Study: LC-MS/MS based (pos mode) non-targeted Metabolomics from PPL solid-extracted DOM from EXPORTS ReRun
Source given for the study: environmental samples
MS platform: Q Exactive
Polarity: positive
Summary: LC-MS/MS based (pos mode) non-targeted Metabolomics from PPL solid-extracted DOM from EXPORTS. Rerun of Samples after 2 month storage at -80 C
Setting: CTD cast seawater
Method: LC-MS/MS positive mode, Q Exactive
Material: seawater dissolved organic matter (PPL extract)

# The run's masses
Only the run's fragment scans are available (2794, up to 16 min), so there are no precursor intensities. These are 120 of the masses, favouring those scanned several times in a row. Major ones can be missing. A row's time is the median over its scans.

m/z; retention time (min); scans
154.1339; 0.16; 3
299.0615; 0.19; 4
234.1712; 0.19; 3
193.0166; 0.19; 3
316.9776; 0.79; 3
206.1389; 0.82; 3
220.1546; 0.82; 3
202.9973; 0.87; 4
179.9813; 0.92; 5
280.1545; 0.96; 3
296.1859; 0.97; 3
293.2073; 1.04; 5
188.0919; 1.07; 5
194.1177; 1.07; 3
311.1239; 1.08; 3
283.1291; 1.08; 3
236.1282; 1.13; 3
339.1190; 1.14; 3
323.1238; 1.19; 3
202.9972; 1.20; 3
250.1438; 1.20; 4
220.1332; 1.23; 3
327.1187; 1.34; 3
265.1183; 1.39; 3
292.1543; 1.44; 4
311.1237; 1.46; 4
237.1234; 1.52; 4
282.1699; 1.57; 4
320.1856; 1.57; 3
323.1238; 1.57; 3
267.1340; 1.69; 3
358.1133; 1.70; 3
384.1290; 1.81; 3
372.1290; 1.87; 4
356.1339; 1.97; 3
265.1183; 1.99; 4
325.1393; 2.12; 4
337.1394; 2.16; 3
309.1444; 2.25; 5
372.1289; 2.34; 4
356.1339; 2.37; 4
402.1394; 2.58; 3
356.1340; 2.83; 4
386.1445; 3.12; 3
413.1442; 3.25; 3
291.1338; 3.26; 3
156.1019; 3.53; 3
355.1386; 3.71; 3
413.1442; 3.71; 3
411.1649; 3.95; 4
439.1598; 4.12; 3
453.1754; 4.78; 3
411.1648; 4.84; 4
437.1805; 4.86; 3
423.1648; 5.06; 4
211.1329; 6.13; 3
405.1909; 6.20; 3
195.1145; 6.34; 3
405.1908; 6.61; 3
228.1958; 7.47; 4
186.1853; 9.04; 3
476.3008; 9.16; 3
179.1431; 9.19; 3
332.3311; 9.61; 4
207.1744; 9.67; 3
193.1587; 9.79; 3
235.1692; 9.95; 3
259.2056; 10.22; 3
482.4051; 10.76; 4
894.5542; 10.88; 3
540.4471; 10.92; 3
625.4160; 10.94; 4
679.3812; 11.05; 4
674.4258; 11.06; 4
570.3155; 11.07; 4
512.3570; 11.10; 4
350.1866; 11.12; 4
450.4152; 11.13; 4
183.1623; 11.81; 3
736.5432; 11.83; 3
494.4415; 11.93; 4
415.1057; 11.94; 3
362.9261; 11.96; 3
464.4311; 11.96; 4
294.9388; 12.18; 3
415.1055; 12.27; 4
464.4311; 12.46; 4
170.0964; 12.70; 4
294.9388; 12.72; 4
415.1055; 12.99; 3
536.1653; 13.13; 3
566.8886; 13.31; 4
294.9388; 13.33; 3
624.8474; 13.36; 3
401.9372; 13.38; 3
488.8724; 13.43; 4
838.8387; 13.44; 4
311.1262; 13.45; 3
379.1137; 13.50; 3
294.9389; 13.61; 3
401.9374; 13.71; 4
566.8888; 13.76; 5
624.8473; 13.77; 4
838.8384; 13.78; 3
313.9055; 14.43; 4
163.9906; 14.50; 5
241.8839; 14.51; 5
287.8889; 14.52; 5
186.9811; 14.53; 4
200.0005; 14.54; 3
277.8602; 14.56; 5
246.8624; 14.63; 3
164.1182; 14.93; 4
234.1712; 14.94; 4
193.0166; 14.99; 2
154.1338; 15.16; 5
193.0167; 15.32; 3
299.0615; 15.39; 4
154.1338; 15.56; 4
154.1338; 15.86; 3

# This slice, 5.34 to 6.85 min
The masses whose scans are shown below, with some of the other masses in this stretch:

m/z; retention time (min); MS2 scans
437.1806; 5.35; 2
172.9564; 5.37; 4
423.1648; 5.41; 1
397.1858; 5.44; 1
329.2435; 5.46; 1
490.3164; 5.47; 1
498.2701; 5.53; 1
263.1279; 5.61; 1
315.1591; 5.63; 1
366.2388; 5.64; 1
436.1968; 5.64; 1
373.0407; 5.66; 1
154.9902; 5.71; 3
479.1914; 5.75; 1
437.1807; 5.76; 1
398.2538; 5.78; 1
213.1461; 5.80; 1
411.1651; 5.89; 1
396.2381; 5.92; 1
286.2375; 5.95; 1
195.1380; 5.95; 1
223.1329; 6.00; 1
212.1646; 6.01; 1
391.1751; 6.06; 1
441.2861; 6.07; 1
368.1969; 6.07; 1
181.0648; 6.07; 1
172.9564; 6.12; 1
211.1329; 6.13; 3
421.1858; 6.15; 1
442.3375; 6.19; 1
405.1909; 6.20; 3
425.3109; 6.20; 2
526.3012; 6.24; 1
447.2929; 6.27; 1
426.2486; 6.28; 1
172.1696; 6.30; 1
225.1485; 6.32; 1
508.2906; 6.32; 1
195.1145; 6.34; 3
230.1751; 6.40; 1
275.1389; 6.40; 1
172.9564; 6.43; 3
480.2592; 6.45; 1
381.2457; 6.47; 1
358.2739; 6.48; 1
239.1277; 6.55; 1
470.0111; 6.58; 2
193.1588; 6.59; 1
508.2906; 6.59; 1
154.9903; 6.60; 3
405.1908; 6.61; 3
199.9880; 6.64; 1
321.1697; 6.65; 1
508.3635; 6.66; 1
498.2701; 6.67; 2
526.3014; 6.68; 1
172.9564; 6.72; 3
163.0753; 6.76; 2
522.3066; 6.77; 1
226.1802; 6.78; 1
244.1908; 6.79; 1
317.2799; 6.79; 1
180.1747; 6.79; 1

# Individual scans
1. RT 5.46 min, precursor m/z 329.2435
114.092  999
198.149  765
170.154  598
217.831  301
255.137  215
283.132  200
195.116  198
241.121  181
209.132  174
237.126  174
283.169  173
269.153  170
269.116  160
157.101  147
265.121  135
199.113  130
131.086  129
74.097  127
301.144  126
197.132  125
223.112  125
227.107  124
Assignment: C17H33N2O4+; most likely C17H32N2O4 as [M+H]+. No structure assigned.
Annotated peaks: 198.149 = C11H20NO2+ (loss of C6H13NO2); 197.132 = C15H17+; 170.154 = C10H20NO+ (loss of C7H13NO3); 157.101 = C12H13+; 131.086 = C10H11+; 114.092 = C6H12NO+; 74.097 = C4H12N+

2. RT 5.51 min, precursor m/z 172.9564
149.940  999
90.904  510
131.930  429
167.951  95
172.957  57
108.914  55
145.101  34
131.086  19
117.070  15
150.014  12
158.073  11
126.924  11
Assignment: Reads as inorganic or metal-containing ion.

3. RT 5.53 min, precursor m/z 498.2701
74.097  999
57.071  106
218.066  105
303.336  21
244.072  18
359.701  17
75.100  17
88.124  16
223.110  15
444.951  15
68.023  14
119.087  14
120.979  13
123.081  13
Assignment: Ion formula probably C25H40NO9+. Another ion of the same compound would help confirm this.
Annotated peaks: 218.066 = C8H12NO6+; 74.097 = C4H12N+; 57.071 = C4H9+

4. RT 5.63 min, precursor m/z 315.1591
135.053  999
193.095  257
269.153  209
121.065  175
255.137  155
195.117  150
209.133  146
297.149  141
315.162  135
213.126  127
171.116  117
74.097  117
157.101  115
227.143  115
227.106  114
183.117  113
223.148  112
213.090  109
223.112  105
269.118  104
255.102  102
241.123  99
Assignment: The ion is C19H23O4+.

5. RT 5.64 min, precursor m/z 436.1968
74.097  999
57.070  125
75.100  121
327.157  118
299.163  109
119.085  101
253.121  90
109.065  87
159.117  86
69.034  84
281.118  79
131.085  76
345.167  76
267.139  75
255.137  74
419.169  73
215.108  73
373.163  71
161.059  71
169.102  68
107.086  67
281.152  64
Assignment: Ion formula probably C22H30NO8+.
Annotated peaks: 267.139 = C18H19O2+ (loss of C4H11NO6); 169.102 = C13H13+; 159.117 = C12H15+; 131.085 = C10H11+; 119.085 = C9H11+; 109.065 = C7H9O+; 107.086 = C8H11+; 69.034 = C4H5O+; 57.070 = C4H9+

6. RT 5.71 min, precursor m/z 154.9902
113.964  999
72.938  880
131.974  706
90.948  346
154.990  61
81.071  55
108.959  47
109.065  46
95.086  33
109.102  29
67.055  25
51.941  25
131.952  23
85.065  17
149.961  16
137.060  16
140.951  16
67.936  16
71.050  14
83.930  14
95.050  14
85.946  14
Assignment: Reads as inorganic or metal-containing ion.

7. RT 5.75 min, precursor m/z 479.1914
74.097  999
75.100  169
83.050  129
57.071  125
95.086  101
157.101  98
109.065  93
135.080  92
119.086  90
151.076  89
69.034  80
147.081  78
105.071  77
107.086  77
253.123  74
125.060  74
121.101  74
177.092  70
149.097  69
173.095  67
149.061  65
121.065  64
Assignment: By mass alone: 157.101 C12H13+, 149.097 C10H13O+, 125.060 C7H9O2+, 121.101 C9H13+, 121.065 C8H9O+, 119.086 C9H11+, 109.065 C7H9O+, 107.086 C8H11+, 105.071 C8H9+, 95.086 C7H11+, 74.097 C4H12N+.

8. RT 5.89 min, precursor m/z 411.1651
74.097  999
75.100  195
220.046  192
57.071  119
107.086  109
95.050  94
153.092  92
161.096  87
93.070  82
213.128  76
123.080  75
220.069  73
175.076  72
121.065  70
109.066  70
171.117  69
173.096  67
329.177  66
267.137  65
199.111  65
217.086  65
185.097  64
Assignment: Ion formula probably C20H27O9+. Some main peaks are unassigned, so the spectrum may be mixed.

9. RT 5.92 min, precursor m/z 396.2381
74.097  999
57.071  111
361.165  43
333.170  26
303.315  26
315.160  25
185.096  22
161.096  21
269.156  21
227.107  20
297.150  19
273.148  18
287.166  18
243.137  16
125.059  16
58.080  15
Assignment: Ion formula probably C21H34NO6+. A better scan would help confirm this.
Annotated peaks: 74.097 = C4H12N+; 57.071 = C4H9+

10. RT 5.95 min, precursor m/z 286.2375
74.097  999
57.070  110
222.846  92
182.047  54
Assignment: C16H32NO3+; most likely C16H31NO3 as [M+H]+. No structure assigned.
Annotated peaks: 74.097 = C4H12N+; 57.070 = C4H9+

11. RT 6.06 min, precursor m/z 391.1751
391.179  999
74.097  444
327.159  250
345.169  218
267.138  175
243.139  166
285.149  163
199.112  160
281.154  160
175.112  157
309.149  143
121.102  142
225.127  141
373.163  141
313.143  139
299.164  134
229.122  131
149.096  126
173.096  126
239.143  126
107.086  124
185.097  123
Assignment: Precursor loses C6H10O5 to 229.122. By mass alone: 149.096 C10H13O+, 121.102 C9H13+, 107.086 C8H11+, 74.097 C4H12N+.

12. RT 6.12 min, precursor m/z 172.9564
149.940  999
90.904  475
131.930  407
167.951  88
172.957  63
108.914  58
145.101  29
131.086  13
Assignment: Reads as inorganic or metal-containing ion.

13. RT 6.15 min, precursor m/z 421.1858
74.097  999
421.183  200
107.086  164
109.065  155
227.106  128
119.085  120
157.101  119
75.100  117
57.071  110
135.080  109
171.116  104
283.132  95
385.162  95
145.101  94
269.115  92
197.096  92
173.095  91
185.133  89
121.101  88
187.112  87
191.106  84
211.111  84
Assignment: Ion formula probably C22H29O8+.

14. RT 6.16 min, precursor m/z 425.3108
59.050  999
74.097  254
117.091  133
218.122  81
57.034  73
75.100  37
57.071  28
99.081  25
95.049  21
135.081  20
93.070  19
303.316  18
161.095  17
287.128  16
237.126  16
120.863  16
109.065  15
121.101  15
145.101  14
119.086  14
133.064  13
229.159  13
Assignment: [M+H]+ of C21H44O8; a weak lead is CC(O)COCC(C)OCC(C)OCC(C)OCC(C)OCC(C)OCC(C)O or something close to it.
Annotated peaks: 117.091 = C6H13O2+; 59.050 = C3H7O+; 57.034 = C3H5O+

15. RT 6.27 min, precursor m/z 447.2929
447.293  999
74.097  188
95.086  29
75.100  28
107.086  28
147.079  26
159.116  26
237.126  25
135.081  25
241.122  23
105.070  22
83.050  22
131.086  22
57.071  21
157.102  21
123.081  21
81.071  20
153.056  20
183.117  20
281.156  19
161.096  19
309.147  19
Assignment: Comes out with scan 14, and together they fit one molecule, C21H44O8, as [M+H]+ there and [M+Na]+ here. The ion is then C21H44NaO8+.
Annotated peaks: 447.293 = C21H44NaO8+ precursor; 183.117 = C14H15+; 161.096 = C11H13O+; 159.116 = C12H15+; 157.102 = C12H13+; 153.056 = C8H9O3+; 135.081 = C9H11O+; 131.086 = C10H11+; 123.081 = C8H11O+; 107.086 = C8H11+; 105.070 = C8H9+; 95.086 = C7H11+; 83.050 = C5H7O+; 81.071 = C6H9+; 57.071 = C4H9+

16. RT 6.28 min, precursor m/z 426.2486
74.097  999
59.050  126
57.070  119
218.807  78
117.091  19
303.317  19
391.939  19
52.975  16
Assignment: Formula candidates: C22H36NO7+ 0.81. Assuming C22H36NO7+: assigned ions: 59.050 C3H7O+, 57.070 C4H9+.

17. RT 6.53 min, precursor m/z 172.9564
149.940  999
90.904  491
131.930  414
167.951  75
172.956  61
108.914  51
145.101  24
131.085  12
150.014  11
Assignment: Reads as inorganic or metal-containing ion.

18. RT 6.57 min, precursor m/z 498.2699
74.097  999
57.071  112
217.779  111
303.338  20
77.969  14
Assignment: By mass alone: 74.097 C4H12N+. Formula candidates: C25H40NO9+ 0.36.

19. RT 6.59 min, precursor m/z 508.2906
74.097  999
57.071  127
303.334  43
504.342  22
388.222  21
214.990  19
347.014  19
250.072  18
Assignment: Ion formula probably C27H42NO8+.
Annotated peaks: 74.097 = C4H12N+; 57.071 = C4H9+

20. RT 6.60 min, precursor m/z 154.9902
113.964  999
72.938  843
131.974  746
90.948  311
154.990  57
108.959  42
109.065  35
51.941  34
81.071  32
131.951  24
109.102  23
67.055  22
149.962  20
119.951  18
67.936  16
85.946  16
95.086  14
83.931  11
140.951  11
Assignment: Reads as inorganic or metal-containing ion.

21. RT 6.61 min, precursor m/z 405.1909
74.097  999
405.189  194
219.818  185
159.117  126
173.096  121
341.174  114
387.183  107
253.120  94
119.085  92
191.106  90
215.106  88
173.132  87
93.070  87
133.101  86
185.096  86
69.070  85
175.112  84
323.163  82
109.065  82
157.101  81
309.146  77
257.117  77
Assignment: Ion formula probably C22H29O7+. Some main peaks are unassigned, so the spectrum may be mixed.

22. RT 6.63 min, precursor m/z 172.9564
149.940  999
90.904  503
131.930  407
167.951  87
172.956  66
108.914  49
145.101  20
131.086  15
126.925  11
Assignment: Reads as inorganic or metal-containing ion.

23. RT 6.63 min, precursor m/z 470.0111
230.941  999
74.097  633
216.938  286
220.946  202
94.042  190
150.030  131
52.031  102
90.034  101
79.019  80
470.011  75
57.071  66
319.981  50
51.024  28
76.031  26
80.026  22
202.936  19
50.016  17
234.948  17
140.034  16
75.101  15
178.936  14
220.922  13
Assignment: By mass alone: 150.030 C6H4N3O2+, 90.034 C6H4N+, 79.019 C5H3O+, 74.097 C4H12N+, 57.071 C4H9+.

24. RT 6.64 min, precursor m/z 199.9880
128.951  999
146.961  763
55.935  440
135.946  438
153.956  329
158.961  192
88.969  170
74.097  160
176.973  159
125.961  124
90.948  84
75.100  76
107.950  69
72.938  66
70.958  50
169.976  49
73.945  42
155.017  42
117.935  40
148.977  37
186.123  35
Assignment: Reads as inorganic or metal-containing ion.

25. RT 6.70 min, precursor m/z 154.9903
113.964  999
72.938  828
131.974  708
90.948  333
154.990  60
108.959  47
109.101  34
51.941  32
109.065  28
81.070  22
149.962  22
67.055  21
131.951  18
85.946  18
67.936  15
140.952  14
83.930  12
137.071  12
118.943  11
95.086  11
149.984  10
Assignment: Reads as inorganic or metal-containing ion.

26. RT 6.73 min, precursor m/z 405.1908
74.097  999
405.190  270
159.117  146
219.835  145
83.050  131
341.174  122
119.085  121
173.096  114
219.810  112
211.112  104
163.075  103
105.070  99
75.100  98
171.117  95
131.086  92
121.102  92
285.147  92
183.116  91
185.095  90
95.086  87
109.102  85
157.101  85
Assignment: Ion formula probably C22H29O7+. Some main peaks are unassigned, so the spectrum may be mixed.

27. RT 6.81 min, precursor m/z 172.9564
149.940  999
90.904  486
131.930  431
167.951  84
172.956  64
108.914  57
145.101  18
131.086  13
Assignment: Reads as inorganic or metal-containing ion.

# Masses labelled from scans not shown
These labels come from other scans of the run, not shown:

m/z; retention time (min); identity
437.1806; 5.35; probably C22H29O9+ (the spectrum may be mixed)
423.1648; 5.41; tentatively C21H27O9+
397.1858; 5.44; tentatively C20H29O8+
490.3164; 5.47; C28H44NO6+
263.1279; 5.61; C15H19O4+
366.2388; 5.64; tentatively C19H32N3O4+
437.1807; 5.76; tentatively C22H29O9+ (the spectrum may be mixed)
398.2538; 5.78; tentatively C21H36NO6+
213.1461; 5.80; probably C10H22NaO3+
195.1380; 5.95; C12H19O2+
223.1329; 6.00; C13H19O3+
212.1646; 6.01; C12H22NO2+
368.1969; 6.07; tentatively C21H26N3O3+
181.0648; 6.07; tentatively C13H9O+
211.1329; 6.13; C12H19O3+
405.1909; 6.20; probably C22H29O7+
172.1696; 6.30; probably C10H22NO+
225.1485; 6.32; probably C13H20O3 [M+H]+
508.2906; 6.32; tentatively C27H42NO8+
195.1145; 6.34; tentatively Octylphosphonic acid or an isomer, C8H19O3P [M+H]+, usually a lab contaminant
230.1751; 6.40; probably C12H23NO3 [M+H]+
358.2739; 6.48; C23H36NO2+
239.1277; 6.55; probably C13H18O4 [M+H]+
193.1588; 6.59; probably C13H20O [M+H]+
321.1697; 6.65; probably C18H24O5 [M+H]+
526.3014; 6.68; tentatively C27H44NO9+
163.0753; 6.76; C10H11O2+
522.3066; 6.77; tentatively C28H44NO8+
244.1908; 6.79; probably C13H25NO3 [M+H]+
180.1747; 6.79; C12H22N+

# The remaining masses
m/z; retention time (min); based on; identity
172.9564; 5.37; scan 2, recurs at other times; probably an inorganic or metal-containing ion (perhaps background, or a peak's tail)
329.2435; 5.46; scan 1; probably C17H32N2O4 [M+H]+
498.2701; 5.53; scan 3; tentatively C25H40NO9+
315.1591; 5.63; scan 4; probably C19H23O4+
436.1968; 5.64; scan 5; tentatively C22H30NO8+
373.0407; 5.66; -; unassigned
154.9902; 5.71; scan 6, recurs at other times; probably an inorganic or metal-containing ion (perhaps background, or a peak's tail)
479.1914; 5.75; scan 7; unassigned
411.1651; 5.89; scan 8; tentatively C20H27O9+ (the spectrum may be mixed)
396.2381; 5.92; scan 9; tentatively C21H34NO6+
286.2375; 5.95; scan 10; probably C16H31NO3 [M+H]+
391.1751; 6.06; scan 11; unassigned
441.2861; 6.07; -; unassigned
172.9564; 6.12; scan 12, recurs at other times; probably an inorganic or metal-containing ion (perhaps background, or a peak's tail)
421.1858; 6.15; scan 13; tentatively C22H29O8+
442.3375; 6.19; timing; probably [M+NH4]+ of the molecule that gives 425.3109 (tentatively CC(O)COCC(C)OCC(C)OCC(C)OCC(C)OCC(C)OCC(C)O or an isomer), usually a lab contaminant
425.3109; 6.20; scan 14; tentatively CC(O)COCC(C)OCC(C)OCC(C)OCC(C)OCC(C)OCC(C)O or an isomer, C21H44O8 [M+H]+, usually a lab contaminant
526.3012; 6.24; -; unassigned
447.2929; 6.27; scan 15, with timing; probably [M+Na]+ of the molecule that gives 425.3109 (tentatively CC(O)COCC(C)OCC(C)OCC(C)OCC(C)OCC(C)OCC(C)O or an isomer), usually a lab contaminant
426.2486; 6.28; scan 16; unassigned
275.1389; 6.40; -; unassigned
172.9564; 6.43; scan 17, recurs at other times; probably an inorganic or metal-containing ion (perhaps background, or a peak's tail)
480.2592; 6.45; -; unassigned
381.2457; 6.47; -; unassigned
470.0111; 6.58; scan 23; unassigned
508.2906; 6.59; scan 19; tentatively C27H42NO8+
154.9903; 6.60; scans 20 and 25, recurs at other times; probably an inorganic or metal-containing ion (perhaps background, or a peak's tail)
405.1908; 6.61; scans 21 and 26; tentatively C22H29O7+ (the spectrum may be mixed)
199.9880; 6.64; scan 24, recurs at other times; probably an inorganic or metal-containing ion (perhaps background, or a peak's tail)
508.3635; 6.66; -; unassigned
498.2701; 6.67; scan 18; unassigned
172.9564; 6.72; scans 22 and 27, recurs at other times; probably an inorganic or metal-containing ion (perhaps background, or a peak's tail)
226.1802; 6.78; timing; probably [M+H-H2O]+ of the molecule that gives 244.1908 (C13H25NO3)
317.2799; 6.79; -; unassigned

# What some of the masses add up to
- At 6.20 min, 3 masses probably come from one molecule, tentatively CC(O)COCC(C)OCC(C)OCC(C)OCC(C)OCC(C)OCC(C)O or an isomer (C21H44O8), usually a lab contaminant: 425.3109 [M+H]+, 447.2929 [M+Na]+ and 442.3375 [M+NH4]+.
- At 6.79 min, 2 masses probably come from one molecule, C13H25NO3: 244.1908 [M+H]+ and 226.1802 [M+H-H2O]+.